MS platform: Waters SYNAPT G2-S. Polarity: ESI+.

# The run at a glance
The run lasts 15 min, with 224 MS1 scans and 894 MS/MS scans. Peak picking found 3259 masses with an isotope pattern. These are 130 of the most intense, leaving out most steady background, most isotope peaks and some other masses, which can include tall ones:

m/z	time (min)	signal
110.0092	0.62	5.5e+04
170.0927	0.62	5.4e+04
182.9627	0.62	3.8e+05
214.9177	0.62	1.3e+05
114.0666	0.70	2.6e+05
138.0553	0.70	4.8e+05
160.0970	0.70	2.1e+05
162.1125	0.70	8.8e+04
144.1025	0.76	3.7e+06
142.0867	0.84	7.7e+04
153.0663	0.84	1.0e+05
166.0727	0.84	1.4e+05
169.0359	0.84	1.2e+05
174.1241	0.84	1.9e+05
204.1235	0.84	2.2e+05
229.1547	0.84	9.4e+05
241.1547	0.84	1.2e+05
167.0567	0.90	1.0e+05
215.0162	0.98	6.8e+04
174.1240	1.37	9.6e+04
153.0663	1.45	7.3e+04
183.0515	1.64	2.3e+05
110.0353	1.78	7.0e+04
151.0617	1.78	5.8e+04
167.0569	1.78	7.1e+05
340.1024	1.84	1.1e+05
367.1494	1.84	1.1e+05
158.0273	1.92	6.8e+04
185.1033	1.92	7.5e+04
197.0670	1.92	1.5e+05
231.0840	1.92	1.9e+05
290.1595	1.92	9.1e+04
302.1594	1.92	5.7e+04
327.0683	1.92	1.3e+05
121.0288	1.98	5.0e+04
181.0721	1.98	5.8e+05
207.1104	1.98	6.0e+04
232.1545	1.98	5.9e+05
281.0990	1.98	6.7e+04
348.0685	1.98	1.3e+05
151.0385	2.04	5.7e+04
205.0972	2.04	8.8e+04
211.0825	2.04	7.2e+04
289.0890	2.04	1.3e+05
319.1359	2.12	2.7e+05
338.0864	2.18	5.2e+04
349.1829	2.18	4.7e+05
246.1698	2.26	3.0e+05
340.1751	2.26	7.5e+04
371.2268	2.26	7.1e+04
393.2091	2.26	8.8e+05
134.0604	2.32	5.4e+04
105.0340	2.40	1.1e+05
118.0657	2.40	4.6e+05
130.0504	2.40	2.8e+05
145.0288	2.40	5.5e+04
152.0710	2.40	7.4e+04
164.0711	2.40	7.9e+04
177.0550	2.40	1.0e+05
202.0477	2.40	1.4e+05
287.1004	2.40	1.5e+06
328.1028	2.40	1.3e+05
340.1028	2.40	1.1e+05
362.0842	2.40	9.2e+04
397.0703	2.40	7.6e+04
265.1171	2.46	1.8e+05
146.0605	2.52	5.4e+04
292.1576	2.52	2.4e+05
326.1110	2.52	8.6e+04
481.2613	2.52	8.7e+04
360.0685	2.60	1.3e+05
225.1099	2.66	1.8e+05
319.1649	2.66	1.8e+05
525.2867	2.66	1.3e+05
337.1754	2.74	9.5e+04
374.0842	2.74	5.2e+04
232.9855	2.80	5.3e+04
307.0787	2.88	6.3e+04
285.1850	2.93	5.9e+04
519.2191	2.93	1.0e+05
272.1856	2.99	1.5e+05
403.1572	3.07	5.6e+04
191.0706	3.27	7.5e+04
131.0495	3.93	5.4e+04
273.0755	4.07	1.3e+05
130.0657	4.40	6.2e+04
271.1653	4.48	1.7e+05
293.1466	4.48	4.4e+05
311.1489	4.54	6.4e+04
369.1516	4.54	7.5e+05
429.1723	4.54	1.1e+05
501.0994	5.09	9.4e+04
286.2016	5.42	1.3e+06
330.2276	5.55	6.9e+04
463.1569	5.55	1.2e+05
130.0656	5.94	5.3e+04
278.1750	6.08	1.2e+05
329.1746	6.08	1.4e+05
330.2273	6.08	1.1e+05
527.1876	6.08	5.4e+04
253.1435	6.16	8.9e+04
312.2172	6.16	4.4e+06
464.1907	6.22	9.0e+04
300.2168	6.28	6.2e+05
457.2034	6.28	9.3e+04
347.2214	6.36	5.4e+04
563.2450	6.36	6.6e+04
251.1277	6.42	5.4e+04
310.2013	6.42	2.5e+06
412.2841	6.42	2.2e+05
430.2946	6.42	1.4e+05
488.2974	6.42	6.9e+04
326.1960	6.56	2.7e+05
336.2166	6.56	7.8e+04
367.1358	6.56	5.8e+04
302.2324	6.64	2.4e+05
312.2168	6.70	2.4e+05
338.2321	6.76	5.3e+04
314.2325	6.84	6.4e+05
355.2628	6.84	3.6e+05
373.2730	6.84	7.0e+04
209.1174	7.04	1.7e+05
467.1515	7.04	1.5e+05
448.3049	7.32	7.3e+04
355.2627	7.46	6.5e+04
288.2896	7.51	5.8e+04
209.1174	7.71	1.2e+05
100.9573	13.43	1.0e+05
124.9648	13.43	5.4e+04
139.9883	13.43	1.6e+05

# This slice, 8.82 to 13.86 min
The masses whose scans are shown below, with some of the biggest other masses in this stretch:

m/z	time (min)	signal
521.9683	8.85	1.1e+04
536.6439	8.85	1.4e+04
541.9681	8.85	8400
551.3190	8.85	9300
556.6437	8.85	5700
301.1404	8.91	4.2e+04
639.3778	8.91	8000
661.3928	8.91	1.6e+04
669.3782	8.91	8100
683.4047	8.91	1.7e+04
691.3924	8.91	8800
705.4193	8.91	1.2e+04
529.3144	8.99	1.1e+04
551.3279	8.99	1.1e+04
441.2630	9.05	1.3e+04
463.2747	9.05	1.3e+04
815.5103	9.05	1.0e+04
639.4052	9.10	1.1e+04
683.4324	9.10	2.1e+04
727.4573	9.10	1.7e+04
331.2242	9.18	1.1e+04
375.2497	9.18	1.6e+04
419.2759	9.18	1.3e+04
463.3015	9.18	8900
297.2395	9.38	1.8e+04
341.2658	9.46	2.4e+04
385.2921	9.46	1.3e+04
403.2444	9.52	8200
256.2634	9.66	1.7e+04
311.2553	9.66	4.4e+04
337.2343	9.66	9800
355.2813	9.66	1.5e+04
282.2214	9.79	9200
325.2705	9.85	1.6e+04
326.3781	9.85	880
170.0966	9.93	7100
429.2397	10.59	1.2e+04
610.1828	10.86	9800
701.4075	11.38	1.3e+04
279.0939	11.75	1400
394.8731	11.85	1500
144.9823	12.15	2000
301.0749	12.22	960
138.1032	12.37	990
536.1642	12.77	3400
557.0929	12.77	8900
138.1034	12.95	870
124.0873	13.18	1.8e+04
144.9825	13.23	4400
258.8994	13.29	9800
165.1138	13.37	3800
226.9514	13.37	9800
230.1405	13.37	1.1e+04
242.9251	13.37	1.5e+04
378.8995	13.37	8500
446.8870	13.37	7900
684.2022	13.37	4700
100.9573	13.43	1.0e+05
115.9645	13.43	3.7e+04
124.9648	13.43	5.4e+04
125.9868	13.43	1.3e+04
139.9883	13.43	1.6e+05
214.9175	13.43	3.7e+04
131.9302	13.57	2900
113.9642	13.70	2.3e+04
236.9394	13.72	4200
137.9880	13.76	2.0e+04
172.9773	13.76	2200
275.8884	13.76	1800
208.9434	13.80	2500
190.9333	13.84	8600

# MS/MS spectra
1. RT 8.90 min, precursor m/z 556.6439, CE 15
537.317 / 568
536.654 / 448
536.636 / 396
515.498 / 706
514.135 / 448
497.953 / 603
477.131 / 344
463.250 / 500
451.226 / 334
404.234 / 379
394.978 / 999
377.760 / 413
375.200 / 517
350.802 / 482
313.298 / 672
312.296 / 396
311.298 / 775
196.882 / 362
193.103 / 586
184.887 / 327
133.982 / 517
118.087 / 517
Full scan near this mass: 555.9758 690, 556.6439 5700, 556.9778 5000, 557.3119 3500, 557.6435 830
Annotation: Losses from the precursor: HF to 536.636. By mass alone: 118.087 C5H12NO2+. No formula scored well. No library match. The spectrum may be mixed.

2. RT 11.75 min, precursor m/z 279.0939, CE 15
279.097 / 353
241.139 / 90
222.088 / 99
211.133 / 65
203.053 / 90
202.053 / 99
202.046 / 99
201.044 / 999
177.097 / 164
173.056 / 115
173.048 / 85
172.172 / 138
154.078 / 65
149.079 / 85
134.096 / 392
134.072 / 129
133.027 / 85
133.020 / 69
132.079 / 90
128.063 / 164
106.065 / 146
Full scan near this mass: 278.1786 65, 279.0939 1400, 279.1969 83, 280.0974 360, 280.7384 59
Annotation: The ion is C18H16OP+. Much of the strong signal is not assigned to this ion.

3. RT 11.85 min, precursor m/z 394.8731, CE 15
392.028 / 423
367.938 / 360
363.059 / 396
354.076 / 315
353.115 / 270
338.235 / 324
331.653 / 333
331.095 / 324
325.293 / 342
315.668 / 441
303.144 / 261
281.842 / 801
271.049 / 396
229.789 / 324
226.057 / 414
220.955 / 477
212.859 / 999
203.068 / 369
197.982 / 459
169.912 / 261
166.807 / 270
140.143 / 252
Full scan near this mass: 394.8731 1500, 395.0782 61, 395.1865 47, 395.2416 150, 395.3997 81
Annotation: By mass alone: 140.143 C9H18N+. No formula scored well. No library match.

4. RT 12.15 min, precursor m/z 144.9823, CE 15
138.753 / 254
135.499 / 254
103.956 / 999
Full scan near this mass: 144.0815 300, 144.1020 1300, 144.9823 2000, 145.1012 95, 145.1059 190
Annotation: Ion formula probably C5H2N2NaS+. This scan alone may not settle the call. Much of the strong signal is not assigned to this ion.

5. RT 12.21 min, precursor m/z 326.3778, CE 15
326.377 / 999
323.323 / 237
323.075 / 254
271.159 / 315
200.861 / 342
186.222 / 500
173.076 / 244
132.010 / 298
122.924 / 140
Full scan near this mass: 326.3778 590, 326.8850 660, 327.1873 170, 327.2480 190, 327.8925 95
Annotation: Tentatively Didecyl-dimethylammonium, CCCCCCCCCC[N+](C)(C)CCCCCCCCCC or a related isomer (C22H48N, [M]+). The spectrum may be mixed.

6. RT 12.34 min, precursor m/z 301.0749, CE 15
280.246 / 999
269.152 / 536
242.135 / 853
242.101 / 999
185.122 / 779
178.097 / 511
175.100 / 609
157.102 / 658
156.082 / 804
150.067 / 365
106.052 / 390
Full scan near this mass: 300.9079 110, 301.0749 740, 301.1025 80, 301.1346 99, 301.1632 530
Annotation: The ion is C18H15NaOP+. This ion alone may not settle the call. Much of the strong signal is not assigned to this ion. The spectrum may be mixed.

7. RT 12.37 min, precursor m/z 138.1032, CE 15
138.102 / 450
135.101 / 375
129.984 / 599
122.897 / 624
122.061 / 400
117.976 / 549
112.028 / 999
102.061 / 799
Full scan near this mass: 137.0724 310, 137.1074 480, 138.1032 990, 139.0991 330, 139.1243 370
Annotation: The ion is C7H12N3+. This scan alone may not settle the call. Much of the strong signal is not assigned to this ion. The spectrum may be mixed.

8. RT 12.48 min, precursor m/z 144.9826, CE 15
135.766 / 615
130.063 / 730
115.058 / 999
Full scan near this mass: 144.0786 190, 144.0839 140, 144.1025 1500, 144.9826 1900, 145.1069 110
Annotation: Ion formula probably C5H2N2NaS+. This scan alone may not settle the call. Much of the strong signal is not assigned to this ion.

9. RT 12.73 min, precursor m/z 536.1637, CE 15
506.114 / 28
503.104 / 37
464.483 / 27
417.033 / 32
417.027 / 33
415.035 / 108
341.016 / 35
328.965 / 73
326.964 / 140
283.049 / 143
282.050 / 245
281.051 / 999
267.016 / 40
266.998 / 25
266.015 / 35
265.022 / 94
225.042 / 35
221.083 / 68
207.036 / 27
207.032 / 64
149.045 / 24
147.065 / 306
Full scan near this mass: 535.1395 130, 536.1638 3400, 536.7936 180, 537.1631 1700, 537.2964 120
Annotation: Likely siloxane background ion. Confidence 0.95.

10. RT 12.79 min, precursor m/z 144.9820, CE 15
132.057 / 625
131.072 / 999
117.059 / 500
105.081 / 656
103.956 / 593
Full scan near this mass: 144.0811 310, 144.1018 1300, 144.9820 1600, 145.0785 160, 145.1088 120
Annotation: Ion formula probably C5H2N2NaS+. This scan alone may not settle the call. Much of the strong signal is not assigned to this ion.

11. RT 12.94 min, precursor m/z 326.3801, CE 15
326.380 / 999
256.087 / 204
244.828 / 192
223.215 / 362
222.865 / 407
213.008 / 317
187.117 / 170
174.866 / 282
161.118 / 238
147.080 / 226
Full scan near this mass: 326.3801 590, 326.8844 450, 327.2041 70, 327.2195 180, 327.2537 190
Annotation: Ion formula probably C22H48N+. This scan alone may not settle the call. Much of the strong signal is not assigned to this ion. The spectrum may be mixed.

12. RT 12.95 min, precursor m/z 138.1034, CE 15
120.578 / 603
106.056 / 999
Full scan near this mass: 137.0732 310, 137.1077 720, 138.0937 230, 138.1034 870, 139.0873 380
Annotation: The ion is C7H12N3+. This scan alone may not settle the call. Much of the strong signal is not assigned to this ion. The spectrum may be mixed.

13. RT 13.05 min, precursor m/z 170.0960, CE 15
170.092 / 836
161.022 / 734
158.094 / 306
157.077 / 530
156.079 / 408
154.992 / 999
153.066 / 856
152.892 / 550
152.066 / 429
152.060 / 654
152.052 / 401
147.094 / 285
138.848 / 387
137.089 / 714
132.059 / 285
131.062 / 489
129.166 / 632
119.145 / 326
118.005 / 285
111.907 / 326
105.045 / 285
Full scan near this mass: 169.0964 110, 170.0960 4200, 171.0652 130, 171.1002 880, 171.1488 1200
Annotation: Ion formula probably C12H12N+. This scan alone may not settle the call. Much of the strong signal is not assigned to this ion.

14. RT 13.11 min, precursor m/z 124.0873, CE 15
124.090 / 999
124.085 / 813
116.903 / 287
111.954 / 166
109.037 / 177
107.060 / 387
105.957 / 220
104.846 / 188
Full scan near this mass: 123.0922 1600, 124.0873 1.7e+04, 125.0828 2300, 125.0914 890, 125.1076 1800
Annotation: The ion is C6H10N3+. This scan alone may not settle the call.

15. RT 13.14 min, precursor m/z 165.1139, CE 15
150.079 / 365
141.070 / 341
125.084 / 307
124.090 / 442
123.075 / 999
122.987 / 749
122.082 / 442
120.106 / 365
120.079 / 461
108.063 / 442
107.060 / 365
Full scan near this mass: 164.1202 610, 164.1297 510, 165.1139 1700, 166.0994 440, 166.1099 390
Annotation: Ion formula probably C8H13N4+. This scan alone may not settle the call. Much of the strong signal is not assigned to this ion. The spectrum may be mixed.

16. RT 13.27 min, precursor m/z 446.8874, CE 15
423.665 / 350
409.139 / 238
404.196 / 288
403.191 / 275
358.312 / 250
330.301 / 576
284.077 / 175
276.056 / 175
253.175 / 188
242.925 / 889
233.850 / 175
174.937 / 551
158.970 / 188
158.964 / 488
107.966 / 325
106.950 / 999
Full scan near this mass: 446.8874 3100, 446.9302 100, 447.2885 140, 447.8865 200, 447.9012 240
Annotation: Likely inorganic or metal-containing ion. This scan alone may not settle the call. Confidence 0.78.

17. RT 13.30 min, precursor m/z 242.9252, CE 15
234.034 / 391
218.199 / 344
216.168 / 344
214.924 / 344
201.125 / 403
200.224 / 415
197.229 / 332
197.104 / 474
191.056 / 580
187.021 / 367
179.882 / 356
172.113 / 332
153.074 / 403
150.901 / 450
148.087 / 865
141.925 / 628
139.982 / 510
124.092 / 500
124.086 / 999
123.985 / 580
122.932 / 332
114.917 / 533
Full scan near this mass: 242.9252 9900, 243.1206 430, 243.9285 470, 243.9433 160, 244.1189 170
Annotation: No formula scored well. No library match.

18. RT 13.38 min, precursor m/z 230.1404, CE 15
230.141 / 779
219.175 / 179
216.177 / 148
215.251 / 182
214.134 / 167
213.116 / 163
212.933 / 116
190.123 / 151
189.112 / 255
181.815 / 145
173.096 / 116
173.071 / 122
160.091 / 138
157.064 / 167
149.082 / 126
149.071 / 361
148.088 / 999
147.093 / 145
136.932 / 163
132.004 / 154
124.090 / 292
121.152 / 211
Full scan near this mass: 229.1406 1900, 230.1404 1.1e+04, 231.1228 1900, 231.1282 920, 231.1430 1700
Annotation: Ion formula probably C12H16N5+. This ion alone may not settle the call.

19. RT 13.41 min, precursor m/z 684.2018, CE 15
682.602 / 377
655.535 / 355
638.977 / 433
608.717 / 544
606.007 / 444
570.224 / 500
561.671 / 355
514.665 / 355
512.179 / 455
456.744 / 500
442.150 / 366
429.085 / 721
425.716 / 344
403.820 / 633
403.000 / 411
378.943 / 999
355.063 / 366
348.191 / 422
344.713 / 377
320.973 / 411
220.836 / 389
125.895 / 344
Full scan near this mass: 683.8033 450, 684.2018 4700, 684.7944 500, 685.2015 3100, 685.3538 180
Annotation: Likely siloxane background ion. This scan alone may not settle the call. Confidence 0.93.

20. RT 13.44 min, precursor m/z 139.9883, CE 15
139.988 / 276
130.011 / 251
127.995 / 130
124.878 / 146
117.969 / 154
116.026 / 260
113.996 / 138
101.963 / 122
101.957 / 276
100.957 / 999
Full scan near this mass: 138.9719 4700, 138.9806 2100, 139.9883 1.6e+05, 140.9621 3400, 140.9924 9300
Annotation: Likely inorganic or metal-containing ion. This scan alone may not settle the call. Confidence 0.78.

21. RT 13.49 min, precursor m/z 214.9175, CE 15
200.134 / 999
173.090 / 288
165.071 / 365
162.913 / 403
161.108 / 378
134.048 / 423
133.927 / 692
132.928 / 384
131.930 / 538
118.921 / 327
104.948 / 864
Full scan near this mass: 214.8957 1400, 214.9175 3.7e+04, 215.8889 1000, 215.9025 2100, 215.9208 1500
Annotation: Likely inorganic or metal-containing ion. This scan alone may not settle the call. Confidence 0.78.

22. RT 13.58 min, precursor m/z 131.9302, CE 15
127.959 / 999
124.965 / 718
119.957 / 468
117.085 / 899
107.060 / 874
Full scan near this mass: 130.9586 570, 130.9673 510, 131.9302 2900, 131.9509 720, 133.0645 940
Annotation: Likely inorganic or metal-containing ion. This scan alone may not settle the call. Confidence 0.75. The spectrum may be mixed.

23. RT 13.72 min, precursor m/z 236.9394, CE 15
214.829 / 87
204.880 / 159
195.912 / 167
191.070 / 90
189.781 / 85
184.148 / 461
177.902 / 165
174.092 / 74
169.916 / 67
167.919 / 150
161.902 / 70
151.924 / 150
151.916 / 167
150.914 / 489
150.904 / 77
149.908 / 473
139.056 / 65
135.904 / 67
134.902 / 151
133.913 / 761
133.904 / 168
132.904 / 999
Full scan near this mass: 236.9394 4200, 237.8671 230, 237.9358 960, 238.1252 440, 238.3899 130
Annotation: Likely inorganic or metal-containing ion. Confidence 0.80.

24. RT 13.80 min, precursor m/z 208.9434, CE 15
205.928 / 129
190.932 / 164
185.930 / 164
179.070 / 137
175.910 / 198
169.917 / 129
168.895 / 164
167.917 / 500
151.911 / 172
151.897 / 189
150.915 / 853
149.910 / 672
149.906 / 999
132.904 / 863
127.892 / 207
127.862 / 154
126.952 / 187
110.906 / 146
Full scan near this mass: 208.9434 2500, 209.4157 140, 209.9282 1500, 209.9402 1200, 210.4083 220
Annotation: Likely inorganic or metal-containing ion. This scan alone may not settle the call. Confidence 0.76.

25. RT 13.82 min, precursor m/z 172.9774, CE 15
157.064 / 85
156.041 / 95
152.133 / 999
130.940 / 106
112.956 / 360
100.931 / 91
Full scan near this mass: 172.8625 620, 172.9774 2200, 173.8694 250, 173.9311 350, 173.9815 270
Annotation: Likely inorganic or metal-containing ion. This scan alone may not settle the call. Confidence 0.78. The spectrum may be mixed.

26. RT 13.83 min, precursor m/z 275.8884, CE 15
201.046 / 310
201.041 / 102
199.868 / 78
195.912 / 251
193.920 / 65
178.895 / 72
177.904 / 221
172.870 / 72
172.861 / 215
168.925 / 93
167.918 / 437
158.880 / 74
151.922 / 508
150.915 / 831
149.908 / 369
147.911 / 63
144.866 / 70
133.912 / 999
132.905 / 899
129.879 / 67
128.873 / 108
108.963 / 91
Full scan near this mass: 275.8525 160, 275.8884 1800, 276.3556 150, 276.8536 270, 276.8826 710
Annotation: Likely inorganic or metal-containing ion. Confidence 0.80.

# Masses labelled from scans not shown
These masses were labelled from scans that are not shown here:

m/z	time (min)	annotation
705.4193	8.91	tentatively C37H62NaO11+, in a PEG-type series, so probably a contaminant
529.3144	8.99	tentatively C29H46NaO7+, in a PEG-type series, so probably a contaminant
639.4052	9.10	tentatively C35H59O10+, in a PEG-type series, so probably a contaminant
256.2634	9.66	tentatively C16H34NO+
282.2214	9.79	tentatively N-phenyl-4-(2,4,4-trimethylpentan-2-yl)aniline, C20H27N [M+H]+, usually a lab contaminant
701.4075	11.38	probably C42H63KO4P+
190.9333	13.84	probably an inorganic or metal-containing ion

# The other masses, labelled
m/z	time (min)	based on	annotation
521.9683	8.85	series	likely a PEG-type polymer or detergent, one of a series with steps of C2H4O
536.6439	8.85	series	likely a PEG-type polymer or detergent, one of a series with steps of C2H4O
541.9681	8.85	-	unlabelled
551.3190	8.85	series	likely a PEG-type polymer or detergent, one of a series with steps of C2H4O
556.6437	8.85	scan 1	unlabelled
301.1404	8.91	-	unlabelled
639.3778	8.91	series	likely a PEG-type polymer or detergent, one of a series with steps of C2H4O
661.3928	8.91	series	likely a PEG-type polymer or detergent, one of a series with steps of C2H4O
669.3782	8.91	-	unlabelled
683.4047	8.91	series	likely a PEG-type polymer or detergent, one of a series with steps of C2H4O
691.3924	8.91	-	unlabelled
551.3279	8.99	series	likely a PEG-type polymer or detergent, one of a series with steps of C2H4O
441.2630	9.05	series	likely a PEG-type polymer or detergent, one of a series with steps of C2H4O
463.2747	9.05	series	likely a PEG-type polymer or detergent, one of a series with steps of C2H4O
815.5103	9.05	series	likely a PEG-type polymer or detergent, one of a series with steps of C2H4O
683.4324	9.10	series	likely a PEG-type polymer or detergent, one of a series with steps of C2H4O
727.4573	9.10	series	likely a PEG-type polymer or detergent, one of a series with steps of C2H4O
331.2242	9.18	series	likely a PEG-type polymer or detergent, one of a series with steps of C2H4O
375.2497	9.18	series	likely a PEG-type polymer or detergent, one of a series with steps of C2H4O
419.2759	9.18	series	likely a PEG-type polymer or detergent, one of a series with steps of C2H4O
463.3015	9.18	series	likely a PEG-type polymer or detergent, one of a series with steps of C2H4O
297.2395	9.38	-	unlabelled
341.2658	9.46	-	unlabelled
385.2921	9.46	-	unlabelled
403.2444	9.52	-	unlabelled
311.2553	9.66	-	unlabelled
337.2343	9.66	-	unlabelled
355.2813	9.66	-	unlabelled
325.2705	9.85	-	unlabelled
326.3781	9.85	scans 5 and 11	tentatively Didecyl-dimethylammonium or an isomer, C22H48N [M]+ (the spectrum may be mixed), usually a lab contaminant
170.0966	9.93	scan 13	tentatively C12H12N+ (the spectrum may be mixed)
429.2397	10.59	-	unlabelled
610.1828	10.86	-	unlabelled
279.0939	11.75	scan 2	probably C18H16OP+ (the spectrum may be mixed)
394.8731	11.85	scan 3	unlabelled
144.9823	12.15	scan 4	tentatively C5H2N2NaS+ (the spectrum may be mixed)
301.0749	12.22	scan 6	probably C18H15NaOP+ (the spectrum may be mixed)
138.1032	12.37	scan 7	probably C7H12N3+ (the spectrum may be mixed)
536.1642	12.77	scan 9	probably a siloxane background ion
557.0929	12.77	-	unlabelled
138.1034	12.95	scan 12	probably C7H12N3+ (the spectrum may be mixed)
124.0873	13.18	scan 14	probably C6H10N3+
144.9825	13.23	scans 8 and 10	tentatively C5H2N2NaS+ (the spectrum may be mixed)
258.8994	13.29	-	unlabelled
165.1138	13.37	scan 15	tentatively C8H13N4+ (the spectrum may be mixed)
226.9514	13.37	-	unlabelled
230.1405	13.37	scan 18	tentatively C12H16N5+
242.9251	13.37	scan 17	unlabelled
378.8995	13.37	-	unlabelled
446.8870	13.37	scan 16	probably an inorganic or metal-containing ion
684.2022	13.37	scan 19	probably a siloxane background ion
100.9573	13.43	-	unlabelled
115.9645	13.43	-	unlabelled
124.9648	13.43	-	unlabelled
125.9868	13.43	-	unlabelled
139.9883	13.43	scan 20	probably an inorganic or metal-containing ion
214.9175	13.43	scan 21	probably an inorganic or metal-containing ion
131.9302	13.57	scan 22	probably an inorganic or metal-containing ion
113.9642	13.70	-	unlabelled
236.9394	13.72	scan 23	probably an inorganic or metal-containing ion
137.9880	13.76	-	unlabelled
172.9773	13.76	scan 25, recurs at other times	probably an inorganic or metal-containing ion (perhaps background, or a peak's tail)
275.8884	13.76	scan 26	probably an inorganic or metal-containing ion
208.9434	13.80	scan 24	probably an inorganic or metal-containing ion